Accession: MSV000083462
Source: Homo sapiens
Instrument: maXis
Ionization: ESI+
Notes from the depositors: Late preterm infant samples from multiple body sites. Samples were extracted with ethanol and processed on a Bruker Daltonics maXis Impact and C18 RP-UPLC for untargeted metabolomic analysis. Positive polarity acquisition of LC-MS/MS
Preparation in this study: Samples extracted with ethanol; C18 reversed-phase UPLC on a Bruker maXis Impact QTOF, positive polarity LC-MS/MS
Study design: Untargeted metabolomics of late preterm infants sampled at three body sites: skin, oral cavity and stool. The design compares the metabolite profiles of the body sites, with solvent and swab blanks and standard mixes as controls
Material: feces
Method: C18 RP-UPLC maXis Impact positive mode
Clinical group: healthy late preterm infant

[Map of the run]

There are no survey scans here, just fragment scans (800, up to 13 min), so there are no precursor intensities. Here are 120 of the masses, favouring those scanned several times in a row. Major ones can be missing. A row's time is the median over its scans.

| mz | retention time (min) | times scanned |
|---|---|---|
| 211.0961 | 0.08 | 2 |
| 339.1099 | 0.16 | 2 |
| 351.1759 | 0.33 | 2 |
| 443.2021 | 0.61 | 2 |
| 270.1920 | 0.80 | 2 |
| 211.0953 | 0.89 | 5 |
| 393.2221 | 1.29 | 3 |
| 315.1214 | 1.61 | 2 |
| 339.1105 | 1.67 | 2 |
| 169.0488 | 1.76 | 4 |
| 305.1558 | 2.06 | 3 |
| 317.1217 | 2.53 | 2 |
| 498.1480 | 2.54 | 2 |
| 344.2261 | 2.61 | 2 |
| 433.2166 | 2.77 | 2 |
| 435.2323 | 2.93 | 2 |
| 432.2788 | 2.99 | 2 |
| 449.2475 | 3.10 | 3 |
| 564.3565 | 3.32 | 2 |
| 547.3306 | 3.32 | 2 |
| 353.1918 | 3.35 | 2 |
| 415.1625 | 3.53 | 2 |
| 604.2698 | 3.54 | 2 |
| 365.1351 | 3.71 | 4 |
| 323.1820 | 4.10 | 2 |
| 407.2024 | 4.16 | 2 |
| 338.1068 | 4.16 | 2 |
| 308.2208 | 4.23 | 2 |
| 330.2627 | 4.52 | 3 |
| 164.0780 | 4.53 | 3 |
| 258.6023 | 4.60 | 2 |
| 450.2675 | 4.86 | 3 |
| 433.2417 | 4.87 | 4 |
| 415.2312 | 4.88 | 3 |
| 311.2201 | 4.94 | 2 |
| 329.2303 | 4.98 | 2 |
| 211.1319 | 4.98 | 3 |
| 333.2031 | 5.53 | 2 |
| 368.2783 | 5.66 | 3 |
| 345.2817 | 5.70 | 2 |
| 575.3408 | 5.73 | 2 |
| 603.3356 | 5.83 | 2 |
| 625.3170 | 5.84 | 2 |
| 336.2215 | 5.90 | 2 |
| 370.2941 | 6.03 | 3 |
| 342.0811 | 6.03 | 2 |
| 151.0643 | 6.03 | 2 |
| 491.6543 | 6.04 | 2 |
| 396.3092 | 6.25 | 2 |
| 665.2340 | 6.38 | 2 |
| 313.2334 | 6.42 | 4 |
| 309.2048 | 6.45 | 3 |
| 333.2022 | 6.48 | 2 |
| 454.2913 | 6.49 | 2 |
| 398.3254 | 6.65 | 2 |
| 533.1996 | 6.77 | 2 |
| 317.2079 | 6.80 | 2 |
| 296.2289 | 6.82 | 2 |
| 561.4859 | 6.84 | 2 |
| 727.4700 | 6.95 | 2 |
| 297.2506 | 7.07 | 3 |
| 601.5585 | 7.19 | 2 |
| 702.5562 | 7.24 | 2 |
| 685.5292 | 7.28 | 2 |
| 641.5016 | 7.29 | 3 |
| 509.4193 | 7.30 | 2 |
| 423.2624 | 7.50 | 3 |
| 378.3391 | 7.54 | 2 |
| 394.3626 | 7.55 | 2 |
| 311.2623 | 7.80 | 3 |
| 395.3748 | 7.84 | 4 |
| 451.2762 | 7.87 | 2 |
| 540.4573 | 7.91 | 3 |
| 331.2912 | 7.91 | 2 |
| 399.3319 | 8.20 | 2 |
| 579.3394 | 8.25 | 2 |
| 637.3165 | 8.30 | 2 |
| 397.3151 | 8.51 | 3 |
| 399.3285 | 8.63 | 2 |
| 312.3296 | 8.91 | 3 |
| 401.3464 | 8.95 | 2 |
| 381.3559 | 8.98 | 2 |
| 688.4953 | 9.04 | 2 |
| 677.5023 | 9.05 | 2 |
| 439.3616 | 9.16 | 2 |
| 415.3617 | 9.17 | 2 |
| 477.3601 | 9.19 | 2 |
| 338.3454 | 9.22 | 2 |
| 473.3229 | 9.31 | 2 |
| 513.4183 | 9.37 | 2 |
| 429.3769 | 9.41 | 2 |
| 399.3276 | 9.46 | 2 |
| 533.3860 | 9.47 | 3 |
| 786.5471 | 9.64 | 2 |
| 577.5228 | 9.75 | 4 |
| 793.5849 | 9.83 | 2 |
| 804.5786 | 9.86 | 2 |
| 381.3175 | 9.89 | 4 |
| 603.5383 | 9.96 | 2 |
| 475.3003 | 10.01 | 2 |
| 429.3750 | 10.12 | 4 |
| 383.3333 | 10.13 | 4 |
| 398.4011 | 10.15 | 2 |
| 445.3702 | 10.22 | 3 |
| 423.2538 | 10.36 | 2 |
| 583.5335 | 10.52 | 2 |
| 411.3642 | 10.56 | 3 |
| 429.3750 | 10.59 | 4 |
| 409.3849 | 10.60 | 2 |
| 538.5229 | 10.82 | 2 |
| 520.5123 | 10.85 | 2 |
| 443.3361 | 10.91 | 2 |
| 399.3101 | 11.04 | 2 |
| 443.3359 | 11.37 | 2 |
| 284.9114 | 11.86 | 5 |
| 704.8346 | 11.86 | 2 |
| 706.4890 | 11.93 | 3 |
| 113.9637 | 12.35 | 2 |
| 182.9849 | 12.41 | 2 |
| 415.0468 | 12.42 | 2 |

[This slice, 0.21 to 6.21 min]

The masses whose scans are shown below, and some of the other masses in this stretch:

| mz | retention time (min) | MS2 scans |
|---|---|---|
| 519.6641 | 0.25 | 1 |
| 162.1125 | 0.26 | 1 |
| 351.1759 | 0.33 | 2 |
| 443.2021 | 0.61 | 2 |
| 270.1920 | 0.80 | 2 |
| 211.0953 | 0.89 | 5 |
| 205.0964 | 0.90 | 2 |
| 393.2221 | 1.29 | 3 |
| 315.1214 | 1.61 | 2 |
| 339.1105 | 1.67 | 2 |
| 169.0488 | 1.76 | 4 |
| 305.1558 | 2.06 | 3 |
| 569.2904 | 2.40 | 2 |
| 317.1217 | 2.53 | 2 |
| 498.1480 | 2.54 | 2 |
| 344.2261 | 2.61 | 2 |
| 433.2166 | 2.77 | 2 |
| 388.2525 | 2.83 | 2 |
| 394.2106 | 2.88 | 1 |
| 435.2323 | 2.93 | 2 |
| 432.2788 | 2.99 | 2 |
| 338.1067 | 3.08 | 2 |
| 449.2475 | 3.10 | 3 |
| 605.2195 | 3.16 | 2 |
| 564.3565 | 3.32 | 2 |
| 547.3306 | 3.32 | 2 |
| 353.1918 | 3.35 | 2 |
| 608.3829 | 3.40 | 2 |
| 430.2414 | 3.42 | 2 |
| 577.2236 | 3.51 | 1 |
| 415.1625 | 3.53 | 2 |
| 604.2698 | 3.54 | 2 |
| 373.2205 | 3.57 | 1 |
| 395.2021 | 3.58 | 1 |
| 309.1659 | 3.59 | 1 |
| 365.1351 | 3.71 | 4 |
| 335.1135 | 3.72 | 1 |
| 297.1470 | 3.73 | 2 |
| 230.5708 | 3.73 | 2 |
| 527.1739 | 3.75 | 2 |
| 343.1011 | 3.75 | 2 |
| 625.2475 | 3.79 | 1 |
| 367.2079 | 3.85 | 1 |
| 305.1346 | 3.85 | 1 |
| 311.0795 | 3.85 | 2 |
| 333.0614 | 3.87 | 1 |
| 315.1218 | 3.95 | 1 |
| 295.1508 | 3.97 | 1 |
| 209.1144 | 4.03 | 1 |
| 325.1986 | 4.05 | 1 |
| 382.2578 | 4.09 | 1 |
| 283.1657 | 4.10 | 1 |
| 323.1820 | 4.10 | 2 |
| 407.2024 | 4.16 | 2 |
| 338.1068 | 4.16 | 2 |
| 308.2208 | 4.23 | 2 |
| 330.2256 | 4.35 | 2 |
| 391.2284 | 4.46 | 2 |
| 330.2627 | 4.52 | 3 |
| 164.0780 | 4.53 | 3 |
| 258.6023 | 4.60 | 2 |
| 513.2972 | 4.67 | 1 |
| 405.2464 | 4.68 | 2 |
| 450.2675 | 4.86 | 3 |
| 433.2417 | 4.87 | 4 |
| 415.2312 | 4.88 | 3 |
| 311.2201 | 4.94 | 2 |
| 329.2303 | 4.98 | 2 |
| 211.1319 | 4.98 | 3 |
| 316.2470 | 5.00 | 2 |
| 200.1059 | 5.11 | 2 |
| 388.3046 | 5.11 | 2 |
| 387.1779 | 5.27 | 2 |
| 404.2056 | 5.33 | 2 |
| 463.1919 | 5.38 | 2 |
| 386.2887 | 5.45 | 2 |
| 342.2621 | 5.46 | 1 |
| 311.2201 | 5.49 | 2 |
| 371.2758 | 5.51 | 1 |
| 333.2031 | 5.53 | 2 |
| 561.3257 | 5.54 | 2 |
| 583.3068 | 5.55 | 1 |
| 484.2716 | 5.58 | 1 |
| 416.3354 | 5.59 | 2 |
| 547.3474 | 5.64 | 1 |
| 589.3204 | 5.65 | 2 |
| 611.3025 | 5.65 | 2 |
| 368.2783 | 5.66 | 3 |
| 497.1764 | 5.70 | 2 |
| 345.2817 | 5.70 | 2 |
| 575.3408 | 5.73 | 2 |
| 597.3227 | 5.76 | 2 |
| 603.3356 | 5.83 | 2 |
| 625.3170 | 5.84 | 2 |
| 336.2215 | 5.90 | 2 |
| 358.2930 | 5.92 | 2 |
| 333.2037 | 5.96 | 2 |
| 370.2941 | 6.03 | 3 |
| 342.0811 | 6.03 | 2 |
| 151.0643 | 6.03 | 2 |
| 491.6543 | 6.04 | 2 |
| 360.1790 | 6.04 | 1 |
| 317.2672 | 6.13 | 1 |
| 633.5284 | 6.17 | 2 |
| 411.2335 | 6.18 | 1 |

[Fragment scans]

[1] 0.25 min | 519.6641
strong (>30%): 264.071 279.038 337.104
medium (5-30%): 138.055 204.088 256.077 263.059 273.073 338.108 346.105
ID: By mass alone: 138.055 C7H8NO2+. No formula scored well. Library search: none.

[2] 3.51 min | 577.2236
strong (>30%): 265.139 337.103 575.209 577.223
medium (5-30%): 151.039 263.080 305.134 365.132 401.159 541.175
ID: C27H38NaO12+; most likely C27H38O12 as [M+Na]+. No structure assigned. This ion alone may not settle the call. (p = 0.86).
Peaks: 577.223 = C27H38NaO12+ (precursor); 365.132 = C20H22NaO5+; 337.103 = C18H18NaO5+; 305.134 = C15H22NaO5+; 265.139 = C13H22NaO4+; 151.039 = C8H7O3+

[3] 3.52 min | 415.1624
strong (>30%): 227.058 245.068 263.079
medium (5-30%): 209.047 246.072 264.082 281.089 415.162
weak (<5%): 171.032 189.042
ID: Best ion formula, uncertain: C19H27O10+. Possibly formed in the source. Much of the strong signal is not assigned to this ion.

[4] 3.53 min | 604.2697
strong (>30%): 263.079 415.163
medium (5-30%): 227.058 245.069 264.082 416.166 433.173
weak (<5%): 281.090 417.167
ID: Best ion formula, uncertain: C30H39N5NaO7+. This ion alone may not settle the call. (p = 0.57)

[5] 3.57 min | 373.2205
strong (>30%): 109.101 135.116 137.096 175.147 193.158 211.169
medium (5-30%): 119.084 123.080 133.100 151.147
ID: C19H33O7+; most likely C19H32O7 as [M+H]+. No structure assigned. (p = 0.97). Class: Fatty Acyls.
Structure candidates for C19H32O7 [M+H]+, most likely first: CC1=CC(=O)CC(C)(C)C1CCC(C)OC1OC(CO)C(O)C(O)C1O: 12%; other: 88%
Peaks: 211.169 = C13H23O2+ loss of C6H10O5; 193.158 = C13H21O+ loss of C6H12O6; 175.147 = C13H19+ loss of C6H14O7; 151.147 = C11H19+; 137.096 = C9H13O+; 135.116 = C10H15+; 133.100 = C10H13+; 123.080 = C8H11O+; 119.084 = C9H11+; 109.101 = C8H13+

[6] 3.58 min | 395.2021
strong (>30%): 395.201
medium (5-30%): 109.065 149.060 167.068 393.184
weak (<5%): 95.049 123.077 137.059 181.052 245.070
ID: Comes out with scan 5, and together they fit one molecule, C19H32O7, as [M+H]+ there and [M+Na]+ here. From this scan alone: Formula candidates: C16H31N2O9+, score 0.12. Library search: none.

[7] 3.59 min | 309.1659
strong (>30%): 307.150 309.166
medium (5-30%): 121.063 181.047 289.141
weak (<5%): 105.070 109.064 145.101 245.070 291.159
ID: Best ion formula, uncertain: C15H26NaO5+.

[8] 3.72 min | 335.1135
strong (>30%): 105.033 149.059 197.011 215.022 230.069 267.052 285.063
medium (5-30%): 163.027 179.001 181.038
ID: Reads as metal adduct ion. (p = 0.66)

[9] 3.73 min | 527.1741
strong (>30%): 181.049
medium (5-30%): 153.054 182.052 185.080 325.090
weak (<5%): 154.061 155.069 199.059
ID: Tentatively COc1cc(C(=O)OCC2OC(Oc3cc(OC)c(OC)c(OC)c3)C(O)C(O)C2O)cc(OC)c1O or a related isomer (C24H30O13, [M+H]+). (p = 0.53). Class: Tannins.
Structure candidates for C24H30O13 [M+H]+, most likely first: COc1cc(C(=O)OCC2OC(Oc3cc(OC)c(OC)c(OC)c3)C(O)C(O)C2O)cc(OC)c1O: 12%; COc1cc(OC)c(OC2OC(COC(=O)c3cc(OC)c(O)c(OC)c3)C(O)C(O)C2O)c(OC)c1 (in silico): 4%; other: 84%
Peaks: 325.090 = C15H17O8+; 199.059 = C9H11O5+; 185.080 = C9H13O4+; 181.049 = C9H9O4+; 155.069 = C8H11O3+; 153.054 = C8H9O3+

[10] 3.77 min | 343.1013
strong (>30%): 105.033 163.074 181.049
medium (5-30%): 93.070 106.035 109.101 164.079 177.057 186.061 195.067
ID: C15H19O9+; most likely C15H20O10 as [M+H-H2O]+. No structure assigned. A better scan would help confirm this. (p = 0.75).
Structure candidates for C15H20O10 [M+H-H2O]+, most likely first: COc1cc(C(=O)OCC2OC(O)C(O)C(O)C2O)cc(OC)c1O: 30%; Benzoic acid + 1O, 2MeO, O-Hex, COc1cc(C(=O)OC2OC(CO)C(O)C(O)C2O)cc(OC)c1O: 6%; other: 64%
Peaks: 181.049 = C9H9O4+ loss of C6H10O5; 163.074 = C10H11O2+ loss of C5H8O7; 109.101 = C8H13+; 105.033 = C7H5O+; 93.070 = C7H9+

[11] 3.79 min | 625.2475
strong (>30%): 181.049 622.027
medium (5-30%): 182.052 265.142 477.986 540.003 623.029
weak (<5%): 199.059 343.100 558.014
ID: Best ion formula, uncertain: C30H41O14+. Much of the strong signal is not assigned to this ion.

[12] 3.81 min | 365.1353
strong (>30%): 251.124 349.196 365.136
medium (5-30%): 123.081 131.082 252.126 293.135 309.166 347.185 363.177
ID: Best ion formula, uncertain: C20H22NaO5+.

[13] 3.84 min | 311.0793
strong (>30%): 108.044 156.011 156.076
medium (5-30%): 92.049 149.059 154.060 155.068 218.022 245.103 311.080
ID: [M+H]+ of C12H14N4O4S, probably Sulfadimethoxine, COc1cc(NS(=O)(=O)c2ccc(N)cc2)nc(OC)n1. (p = 0.79). Class: Benzene and substituted derivatives.
Structure candidates for C12H14N4O4S [M+H]+, most likely first: Sulfadimethoxine, COc1cc(NS(=O)(=O)c2ccc(N)cc2)nc(OC)n1: 79%; sulphamoprine, COc1cc(OC)nc(NS(=O)(=O)c2ccc(N)cc2)n1: 9%; Sulfadoxine, COc1ncnc(NS(=O)(=O)c2ccc(N)cc2)c1OC: 5%; other: 7%
Peaks: 311.080 = C12H15N4O4S+ (precursor); 245.103 = C12H13N4O2+ loss of H2O2S; 218.022 = C6H8N3O4S+ (piece *S(=O)(=O)Nc1cc(OC)nc(OC)n1); 156.076 = C6H10N3O2+ (piece *Nc1cc(OC)nc(OC)n1); 156.011 = C6H6NO2S+ (piece *S(=O)(=O)c1ccc(N)cc1); 154.060 = C6H8N3O2+ (piece *Nc1cc(OC)nc(OC)n1); 149.059 = C9H9O2+ loss of C3H6N4O2S; 108.044 = C6H6NO+; 92.049 = C6H6N+ (piece *c1ccc(N)cc1)

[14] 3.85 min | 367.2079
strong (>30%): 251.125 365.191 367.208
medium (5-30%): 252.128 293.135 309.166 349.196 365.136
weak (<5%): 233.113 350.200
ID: Best ion formula, uncertain: C18H32NaO6+. A better scan would help confirm this. (p = 0.82).
Peaks: 367.208 = C18H32NaO6+ (precursor); 349.196 = C18H30NaO5+ loss of H2O; 293.135 = C14H22NaO5+ loss of C4H10O; 251.125 = C12H20NaO4+ loss of C6H12O2; 233.113 = C12H18NaO3+ loss of C6H14O3

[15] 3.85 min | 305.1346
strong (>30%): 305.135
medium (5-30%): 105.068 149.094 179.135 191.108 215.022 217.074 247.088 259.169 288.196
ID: C15H22NaO5+; most likely C15H22O5 as [M+Na]+. No structure assigned.

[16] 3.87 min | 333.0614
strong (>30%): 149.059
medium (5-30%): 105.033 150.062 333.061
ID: Comes out with scan 13, and the two masses fit one molecule, C12H14N4O4S, as [M+H]+ there and [M+Na]+ here. [M+Na]+ of C12H14N4O4S, probably Sulfadimethoxine, COc1cc(NS(=O)(=O)c2ccc(N)cc2)nc(OC)n1. This ion alone may not settle the call. (p = 0.74).
Peaks: 333.061 = C12H14N4NaO4S+ (precursor); 149.059 = C9H9O2+ loss of C3H5N4NaO2S; 105.033 = C7H5O+

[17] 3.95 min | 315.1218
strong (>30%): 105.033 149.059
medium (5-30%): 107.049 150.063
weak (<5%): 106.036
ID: [M+H]+ of C18H18O5; best candidate, uncertain: Diethylene glycol dibenzoate, O=C(OCCOCCOC(=O)c1ccccc1)c1ccccc1. (p = 0.56).
Structure candidates for C18H18O5 [M+H]+, most likely first: Diethylene glycol dibenzoate, O=C(OCCOCCOC(=O)c1ccccc1)c1ccccc1: 56%; other: 44%
Peaks: 149.059 = C9H9O2+ loss of C9H10O3; 107.049 = C7H7O+; 105.033 = C7H5O+

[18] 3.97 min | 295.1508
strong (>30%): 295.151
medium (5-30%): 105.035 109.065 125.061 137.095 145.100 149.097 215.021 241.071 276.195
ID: No formula scored well. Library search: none.

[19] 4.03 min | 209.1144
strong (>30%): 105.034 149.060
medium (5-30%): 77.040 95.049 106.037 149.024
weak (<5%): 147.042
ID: Best ion formula, uncertain: C12H17O3+. A better scan would help confirm this. (p = 0.67).
Structure candidates for C12H16O3 [M+H]+, most likely first: 2-propoxyethyl benzoate, CCCOCCOC(=O)c1ccccc1: 21%; 2-propan-2-yloxyethyl benzoate, CC(C)OCCOC(=O)c1ccccc1: 6%; other: 73%
Peaks: 149.060 = C9H9O2+ loss of C3H8O; 105.034 = C7H5O+ loss of C5H12O2; 95.049 = C6H7O+ loss of C6H10O2

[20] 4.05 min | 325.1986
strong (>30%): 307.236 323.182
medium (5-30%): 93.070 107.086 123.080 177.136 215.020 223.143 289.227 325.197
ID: Best ion formula, uncertain: C18H29O5+. The call may need more than this one scan. Much of the strong signal is not assigned to this ion.

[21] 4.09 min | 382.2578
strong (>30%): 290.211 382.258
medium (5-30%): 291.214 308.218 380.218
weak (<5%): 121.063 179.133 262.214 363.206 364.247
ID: C21H36NO5+; most likely C21H35NO5 as [M+H]+. No structure assigned. (p = 0.86).
Peaks: 382.258 = C21H36NO5+ (precursor); 364.247 = C21H34NO4+ loss of H2O; 308.218 = C18H30NO3+ loss of C3H6O2; 290.211 = C18H28NO2+ loss of C3H8O3; 121.063 = C8H9O+

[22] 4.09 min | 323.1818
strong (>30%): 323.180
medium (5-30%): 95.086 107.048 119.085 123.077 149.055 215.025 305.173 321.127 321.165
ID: C16H28NaO5+; most likely C16H28O5 as [M+Na]+. No structure assigned. A better scan would help confirm this. (p = 0.88).
Peaks: 323.180 = C16H28NaO5+ (precursor); 305.173 = C16H26NaO4+ loss of H2O; 123.077 = C6H12NaO+; 119.085 = C9H11+; 95.086 = C7H11+

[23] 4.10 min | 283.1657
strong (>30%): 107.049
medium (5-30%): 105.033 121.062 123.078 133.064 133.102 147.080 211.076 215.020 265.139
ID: Best ion formula, uncertain: C19H23O2+. A better scan would help confirm this. (p = 0.69).
Peaks: 211.076 = C14H11O2+ loss of C5H12; 147.080 = C10H11O+ loss of C9H12O; 133.064 = C9H9O+ loss of C10H14O; 107.049 = C7H7O+ loss of C12H16O; 105.033 = C7H5O+ loss of C12H18O

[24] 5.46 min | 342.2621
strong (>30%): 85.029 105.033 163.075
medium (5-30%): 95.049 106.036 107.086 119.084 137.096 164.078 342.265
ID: A weak lead: CAR 12:1, C19H36NO4, [M]+. A better scan would help confirm this. (p = 0.59).
Peaks: 342.265 = C19H36NO4+ (precursor); 163.075 = C10H11O2+; 137.096 = C9H13O+; 119.084 = C9H11+; 107.086 = C8H11+; 105.033 = C7H5O+; 95.049 = C6H7O+; 85.029 = C4H5O2+

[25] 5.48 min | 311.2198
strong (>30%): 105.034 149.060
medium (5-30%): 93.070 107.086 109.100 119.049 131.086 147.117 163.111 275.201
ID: Composition C18H31O4+; not identified further. A better scan would help confirm this. (p = 0.97).
Peaks: 275.201 = C18H27O2+ loss of 2 H2O; 163.111 = C11H15O+ loss of C7H16O3; 149.060 = C9H9O2+; 147.117 = C11H15+ loss of C7H16O4; 131.086 = C10H11+; 119.049 = C8H7O+; 109.100 = C8H13+; 107.086 = C8H11+; 105.034 = C7H5O+; 93.070 = C7H9+

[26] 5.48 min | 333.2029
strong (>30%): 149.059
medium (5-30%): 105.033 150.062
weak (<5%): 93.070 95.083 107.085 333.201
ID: Best ion formula, uncertain: C20H29O4+. A better scan would help confirm this. (p = 0.83).
Peaks: 333.201 = C20H29O4+ (precursor); 149.059 = C9H9O2+ loss of C11H20O2; 105.033 = C7H5O+

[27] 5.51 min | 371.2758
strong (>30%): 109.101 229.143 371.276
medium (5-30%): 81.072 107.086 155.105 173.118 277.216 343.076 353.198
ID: Best ion formula, uncertain: C21H39O5+. A better scan would help confirm this. (p = 0.82).
Peaks: 371.276 = C21H39O5+ (precursor); 277.216 = C18H29O2+; 229.143 = C12H21O4+ loss of C9H18O; 173.118 = C9H17O3+ loss of C12H22O2; 155.105 = C9H15O2+; 109.101 = C8H13+; 107.086 = C8H11+

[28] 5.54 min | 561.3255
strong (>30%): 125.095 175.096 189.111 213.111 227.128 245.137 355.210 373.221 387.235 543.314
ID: Best ion formula, uncertain: C28H49O11+.
Peaks: 543.314 = C28H47O10+ loss of H2O; 387.235 = C20H35O7+ loss of C8H14O4; 373.221 = C19H33O7+ loss of C9H16O4; 355.210 = C19H31O6+; 245.137 = C12H21O5+; 227.128 = C12H19O4+; 213.111 = C11H17O4+; 189.111 = C9H17O4+; 175.096 = C8H15O4+; 125.095 = C8H13O+

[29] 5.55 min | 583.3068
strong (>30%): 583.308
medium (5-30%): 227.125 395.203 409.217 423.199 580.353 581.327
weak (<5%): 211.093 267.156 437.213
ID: C28H48NaO11+; most likely C28H48O11 as [M+Na]+. No structure assigned. (p = 0.74).
Peaks: 583.308 = C28H48NaO11+ (precursor); 437.213 = C21H34NaO8+ loss of C7H14O3; 423.199 = C20H32NaO8+ loss of C8H16O3; 409.217 = C20H34NaO7+ loss of C8H14O4; 227.125 = C10H20NaO4+; 211.093 = C9H16NaO4+

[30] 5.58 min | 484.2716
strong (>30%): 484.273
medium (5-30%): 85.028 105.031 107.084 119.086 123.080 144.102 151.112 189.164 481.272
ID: By mass alone: 119.086 C9H11+, 85.028 C4H5O2+. No formula scored well. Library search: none.

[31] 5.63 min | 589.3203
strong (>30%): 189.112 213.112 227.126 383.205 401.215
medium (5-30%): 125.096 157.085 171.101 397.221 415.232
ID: Best ion formula, uncertain: C29H49O12+.
Peaks: 415.232 = C21H35O8+ loss of C8H14O4; 401.215 = C20H33O8+ loss of C9H16O4; 397.221 = C21H33O7+ loss of C8H16O5; 383.205 = C20H31O7+; 227.126 = C12H19O4+; 213.112 = C11H17O4+; 189.112 = C9H17O4+; 171.101 = C9H15O3+; 157.085 = C8H13O3+; 125.096 = C8H13O+

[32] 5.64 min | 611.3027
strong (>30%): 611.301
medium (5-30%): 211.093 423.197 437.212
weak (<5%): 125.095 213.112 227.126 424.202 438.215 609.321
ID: Best ion formula, uncertain: C29H48NaO12+.
Peaks: 611.301 = C29H48NaO12+ (precursor); 213.112 = C11H17O4+; 211.093 = C9H16NaO4+; 125.095 = C8H13O+

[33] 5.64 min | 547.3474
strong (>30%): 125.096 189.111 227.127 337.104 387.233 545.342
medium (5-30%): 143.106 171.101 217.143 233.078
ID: C28H51O10+; most likely C28H50O10 as [M+H]+. No structure assigned. A better scan would help confirm this. (p = 0.74).
Peaks: 387.233 = C20H35O7+ loss of C8H16O3; 233.078 = C13H13O4+; 227.127 = C12H19O4+; 217.143 = C11H21O4+; 189.111 = C9H17O4+; 171.101 = C9H15O3+; 143.106 = C8H15O2+; 125.096 = C8H13O+

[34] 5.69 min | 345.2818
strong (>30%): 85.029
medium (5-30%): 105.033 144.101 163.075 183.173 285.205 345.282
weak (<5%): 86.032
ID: Best ion formula, uncertain: C19H38NO4+. The selected precursor is its M+1 isotope peak. (p = 0.65)

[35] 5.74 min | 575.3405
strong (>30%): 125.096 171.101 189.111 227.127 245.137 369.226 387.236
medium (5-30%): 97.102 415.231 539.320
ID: Best ion formula, uncertain: C29H51O11+.
Peaks: 539.320 = C29H47O9+ loss of 2 H2O; 415.231 = C21H35O8+ loss of C8H16O3; 387.236 = C20H35O7+ loss of C9H16O4; 369.226 = C20H33O6+; 245.137 = C12H21O5+; 227.127 = C12H19O4+; 189.111 = C9H17O4+; 171.101 = C9H15O3+; 125.096 = C8H13O+; 97.102 = C7H13+

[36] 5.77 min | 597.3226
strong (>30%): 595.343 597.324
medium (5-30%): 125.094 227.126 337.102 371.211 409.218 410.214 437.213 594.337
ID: Composition C29H50NaO11+; not identified further. A better scan would help confirm this.

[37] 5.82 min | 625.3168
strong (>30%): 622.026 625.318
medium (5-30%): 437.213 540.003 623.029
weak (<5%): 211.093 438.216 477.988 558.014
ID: Best ion formula, uncertain: C30H50NaO12+. A better scan would help confirm this. Much of the strong signal is not assigned to this ion.

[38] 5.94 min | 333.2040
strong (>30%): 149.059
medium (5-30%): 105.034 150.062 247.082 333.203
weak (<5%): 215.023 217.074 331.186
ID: Best ion formula, uncertain: C18H30NaO4+. This ion alone may not settle the call. (p = 0.90).
Peaks: 333.203 = C18H30NaO4+ (precursor); 149.059 = C9H9O2+; 105.034 = C7H5O+

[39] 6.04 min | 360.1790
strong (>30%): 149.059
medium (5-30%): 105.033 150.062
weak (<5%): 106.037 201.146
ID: Best ion formula, uncertain: C20H26NO5+. (p = 0.53).
Peaks: 149.059 = C9H9O2+; 105.033 = C7H5O+

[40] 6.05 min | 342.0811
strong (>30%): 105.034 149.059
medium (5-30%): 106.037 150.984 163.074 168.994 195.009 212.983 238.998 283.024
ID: Probably not a sample metabolite as such: calcium adduct ion, CaC17H19N2OCl+. (p = 0.55)

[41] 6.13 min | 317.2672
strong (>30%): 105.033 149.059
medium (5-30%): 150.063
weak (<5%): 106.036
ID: C18H37O4+; most likely C18H36O4 as [M+H]+. No structure assigned.

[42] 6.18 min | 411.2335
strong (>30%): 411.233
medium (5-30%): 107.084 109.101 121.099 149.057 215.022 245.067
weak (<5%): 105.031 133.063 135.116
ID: Best ion formula, uncertain: C20H36NaO7+.
Peaks: 411.233 = C20H36NaO7+ (precursor); 149.057 = C7H10NaO2+; 135.116 = C10H15+; 133.063 = C7H10NaO+; 109.101 = C8H13+; 107.084 = C8H11+; 105.031 = C5H6NaO+

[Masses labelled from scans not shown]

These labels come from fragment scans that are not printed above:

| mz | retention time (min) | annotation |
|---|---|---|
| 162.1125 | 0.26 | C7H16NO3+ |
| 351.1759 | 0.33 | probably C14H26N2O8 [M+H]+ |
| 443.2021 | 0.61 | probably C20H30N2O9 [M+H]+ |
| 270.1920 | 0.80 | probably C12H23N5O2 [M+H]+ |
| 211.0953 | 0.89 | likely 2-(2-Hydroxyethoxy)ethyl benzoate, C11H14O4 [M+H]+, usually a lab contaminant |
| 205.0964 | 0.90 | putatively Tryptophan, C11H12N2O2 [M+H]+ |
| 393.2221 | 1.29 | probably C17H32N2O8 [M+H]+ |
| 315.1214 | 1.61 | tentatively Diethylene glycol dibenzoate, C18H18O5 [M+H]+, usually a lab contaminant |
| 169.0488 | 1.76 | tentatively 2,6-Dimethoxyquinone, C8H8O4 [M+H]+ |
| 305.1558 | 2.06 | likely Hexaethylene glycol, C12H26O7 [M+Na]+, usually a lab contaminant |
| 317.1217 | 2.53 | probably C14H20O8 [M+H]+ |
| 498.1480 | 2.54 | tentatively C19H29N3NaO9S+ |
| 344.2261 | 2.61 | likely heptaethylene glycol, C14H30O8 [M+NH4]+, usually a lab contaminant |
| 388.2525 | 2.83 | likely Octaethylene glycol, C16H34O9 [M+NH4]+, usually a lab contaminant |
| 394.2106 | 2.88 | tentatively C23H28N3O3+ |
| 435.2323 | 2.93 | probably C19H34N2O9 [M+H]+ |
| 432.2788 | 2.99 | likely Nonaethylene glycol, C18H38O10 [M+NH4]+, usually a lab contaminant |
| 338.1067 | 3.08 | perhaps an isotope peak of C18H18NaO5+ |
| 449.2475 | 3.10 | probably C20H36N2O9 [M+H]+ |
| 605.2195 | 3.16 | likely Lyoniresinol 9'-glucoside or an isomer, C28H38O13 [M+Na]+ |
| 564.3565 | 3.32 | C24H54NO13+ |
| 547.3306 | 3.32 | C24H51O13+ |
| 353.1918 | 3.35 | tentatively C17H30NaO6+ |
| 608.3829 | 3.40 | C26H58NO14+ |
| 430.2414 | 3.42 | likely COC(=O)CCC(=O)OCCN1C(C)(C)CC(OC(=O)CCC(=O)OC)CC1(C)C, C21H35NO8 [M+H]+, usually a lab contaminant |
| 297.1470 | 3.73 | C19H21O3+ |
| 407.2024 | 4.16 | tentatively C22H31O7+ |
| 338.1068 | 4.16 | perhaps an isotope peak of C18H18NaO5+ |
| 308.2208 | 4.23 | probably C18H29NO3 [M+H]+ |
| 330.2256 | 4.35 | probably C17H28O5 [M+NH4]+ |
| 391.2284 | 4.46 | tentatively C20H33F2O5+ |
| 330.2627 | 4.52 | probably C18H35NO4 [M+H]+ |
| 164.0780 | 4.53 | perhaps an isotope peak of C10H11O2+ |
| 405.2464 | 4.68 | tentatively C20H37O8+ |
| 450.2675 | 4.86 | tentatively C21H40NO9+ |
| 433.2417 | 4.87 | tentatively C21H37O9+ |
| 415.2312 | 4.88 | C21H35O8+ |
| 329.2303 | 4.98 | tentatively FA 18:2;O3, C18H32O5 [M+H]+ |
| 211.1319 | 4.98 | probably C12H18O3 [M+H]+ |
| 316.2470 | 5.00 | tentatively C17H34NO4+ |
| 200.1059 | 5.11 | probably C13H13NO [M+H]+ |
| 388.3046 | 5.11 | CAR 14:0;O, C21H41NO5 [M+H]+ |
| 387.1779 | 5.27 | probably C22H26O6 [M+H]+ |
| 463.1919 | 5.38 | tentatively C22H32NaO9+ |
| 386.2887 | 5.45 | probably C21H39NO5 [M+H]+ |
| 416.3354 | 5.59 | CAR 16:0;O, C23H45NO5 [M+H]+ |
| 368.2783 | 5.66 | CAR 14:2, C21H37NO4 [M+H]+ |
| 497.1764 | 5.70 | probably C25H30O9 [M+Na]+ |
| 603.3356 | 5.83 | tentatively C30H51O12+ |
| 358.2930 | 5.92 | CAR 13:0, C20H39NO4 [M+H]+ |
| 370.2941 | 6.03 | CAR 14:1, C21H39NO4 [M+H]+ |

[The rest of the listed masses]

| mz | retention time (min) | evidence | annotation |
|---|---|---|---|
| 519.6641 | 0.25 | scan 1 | unlabelled |
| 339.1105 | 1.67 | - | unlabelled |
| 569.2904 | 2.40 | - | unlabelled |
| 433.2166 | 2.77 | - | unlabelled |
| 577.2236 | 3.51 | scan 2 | probably C27H38O12 [M+Na]+ |
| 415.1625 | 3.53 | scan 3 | tentatively C19H27O10+ (the spectrum may be mixed) |
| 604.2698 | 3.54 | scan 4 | tentatively C30H39N5NaO7+ |
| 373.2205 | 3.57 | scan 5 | probably C19H32O7 [M+H]+ |
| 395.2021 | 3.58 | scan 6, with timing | probably [M+Na]+ of the molecule that gives 373.2205 (C19H32O7) |
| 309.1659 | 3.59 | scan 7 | tentatively C15H26NaO5+ |
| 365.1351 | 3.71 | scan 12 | tentatively C20H22NaO5+ |
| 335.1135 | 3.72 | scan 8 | probably a metal adduct ion |
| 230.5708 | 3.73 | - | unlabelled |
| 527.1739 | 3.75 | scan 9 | tentatively COc1cc(C(=O)OCC2OC(Oc3cc(OC)c(OC)c(OC)c3)C(O)C(O)C2O)cc(OC)c1O or an isomer, C24H30O13 [M+H]+ |
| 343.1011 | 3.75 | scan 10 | probably C15H20O10 [M+H-H2O]+ |
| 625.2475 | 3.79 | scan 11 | tentatively C30H41O14+ (the spectrum may be mixed) |
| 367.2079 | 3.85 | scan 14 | tentatively C18H32NaO6+ |
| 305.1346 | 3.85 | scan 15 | probably C15H22O5 [M+Na]+ |
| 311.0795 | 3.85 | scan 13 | likely Sulfadimethoxine, C12H14N4O4S [M+H]+, often an added standard |
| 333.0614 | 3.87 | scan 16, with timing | probably [M+Na]+ of the molecule that gives 311.0795 (likely Sulfadimethoxine), often an added standard |
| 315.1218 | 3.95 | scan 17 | tentatively Diethylene glycol dibenzoate, C18H18O5 [M+H]+, usually a lab contaminant |
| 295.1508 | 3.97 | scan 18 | unlabelled |
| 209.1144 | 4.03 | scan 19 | tentatively C12H17O3+ |
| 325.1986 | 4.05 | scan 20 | tentatively C18H29O5+ (the spectrum may be mixed) |
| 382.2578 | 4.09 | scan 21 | probably C21H35NO5 [M+H]+ |
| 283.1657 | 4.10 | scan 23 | tentatively C19H23O2+ |
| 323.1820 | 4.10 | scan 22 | probably C16H28O5 [M+Na]+ |
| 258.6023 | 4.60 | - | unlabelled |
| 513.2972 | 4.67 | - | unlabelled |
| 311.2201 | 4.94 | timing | probably [M+H-H2O]+ of the molecule that gives 329.2303 (tentatively FA 18:2;O3) |
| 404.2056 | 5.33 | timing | probably [M+NH4]+ of the molecule that gives 387.1779 (C22H26O6) |
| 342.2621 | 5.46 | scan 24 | tentatively CAR 12:1, C19H36NO4 [M]+ |
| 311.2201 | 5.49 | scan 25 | probably C18H31O4+ |
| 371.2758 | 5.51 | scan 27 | tentatively C21H39O5+ |
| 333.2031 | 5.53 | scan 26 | tentatively C20H29O4+ |
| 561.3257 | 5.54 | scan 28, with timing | probably [M+H]+ of the molecule that gives 583.3068 (C28H48O11) |
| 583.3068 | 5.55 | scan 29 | probably C28H48O11 [M+Na]+ |
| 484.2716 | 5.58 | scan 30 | unlabelled |
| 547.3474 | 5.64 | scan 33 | probably C28H50O10 [M+H]+ |
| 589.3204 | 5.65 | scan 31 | tentatively C29H49O12+ |
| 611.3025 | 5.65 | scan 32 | tentatively C29H48NaO12+ |
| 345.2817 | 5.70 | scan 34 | perhaps an isotope peak of C19H38NO4+ |
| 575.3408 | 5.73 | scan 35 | tentatively C29H51O11+ |
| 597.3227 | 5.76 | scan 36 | probably C29H50NaO11+ |
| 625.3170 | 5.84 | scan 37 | tentatively C30H50NaO12+ (the spectrum may be mixed) |
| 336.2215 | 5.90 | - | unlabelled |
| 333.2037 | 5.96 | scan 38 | tentatively C18H30NaO4+ |
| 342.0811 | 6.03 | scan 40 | probably a calcium adduct ion |
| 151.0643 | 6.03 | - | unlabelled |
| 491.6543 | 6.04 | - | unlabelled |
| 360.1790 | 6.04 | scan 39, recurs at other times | tentatively C20H26NO5+ (perhaps background, or a peak's tail) |
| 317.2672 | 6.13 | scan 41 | probably C18H36O4 [M+H]+ |
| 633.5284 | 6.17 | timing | probably [2M+H]+ of the molecule that gives 317.2672 (C18H36O4) |
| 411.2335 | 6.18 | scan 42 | tentatively C20H36NaO7+ |

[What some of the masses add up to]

- At 3.57 min, 2 masses probably come from one molecule, C19H32O7: 373.2205 [M+H]+ and 395.2021 [M+Na]+.
- At 3.85 min, 2 masses probably come from one molecule, likely Sulfadimethoxine (C12H14N4O4S), often an added standard: 311.0795 [M+H]+ and 333.0614 [M+Na]+.
- At 4.98 min, 2 masses probably come from one molecule, tentatively FA 18:2;O3 (C18H32O5): 329.2303 [M+H]+ and 311.2201 [M+H-H2O]+.
- At 5.27 min, 2 masses probably come from one molecule, C22H26O6: 387.1779 [M+H]+ and 404.2056 [M+NH4]+.
- At 5.55 min, 2 masses probably come from one molecule, C28H48O11: 583.3068 [M+Na]+ and 561.3257 [M+H]+.
- At 6.13 min, 2 masses probably come from one molecule, C18H36O4: 317.2672 [M+H]+ and 633.5284 [2M+H]+.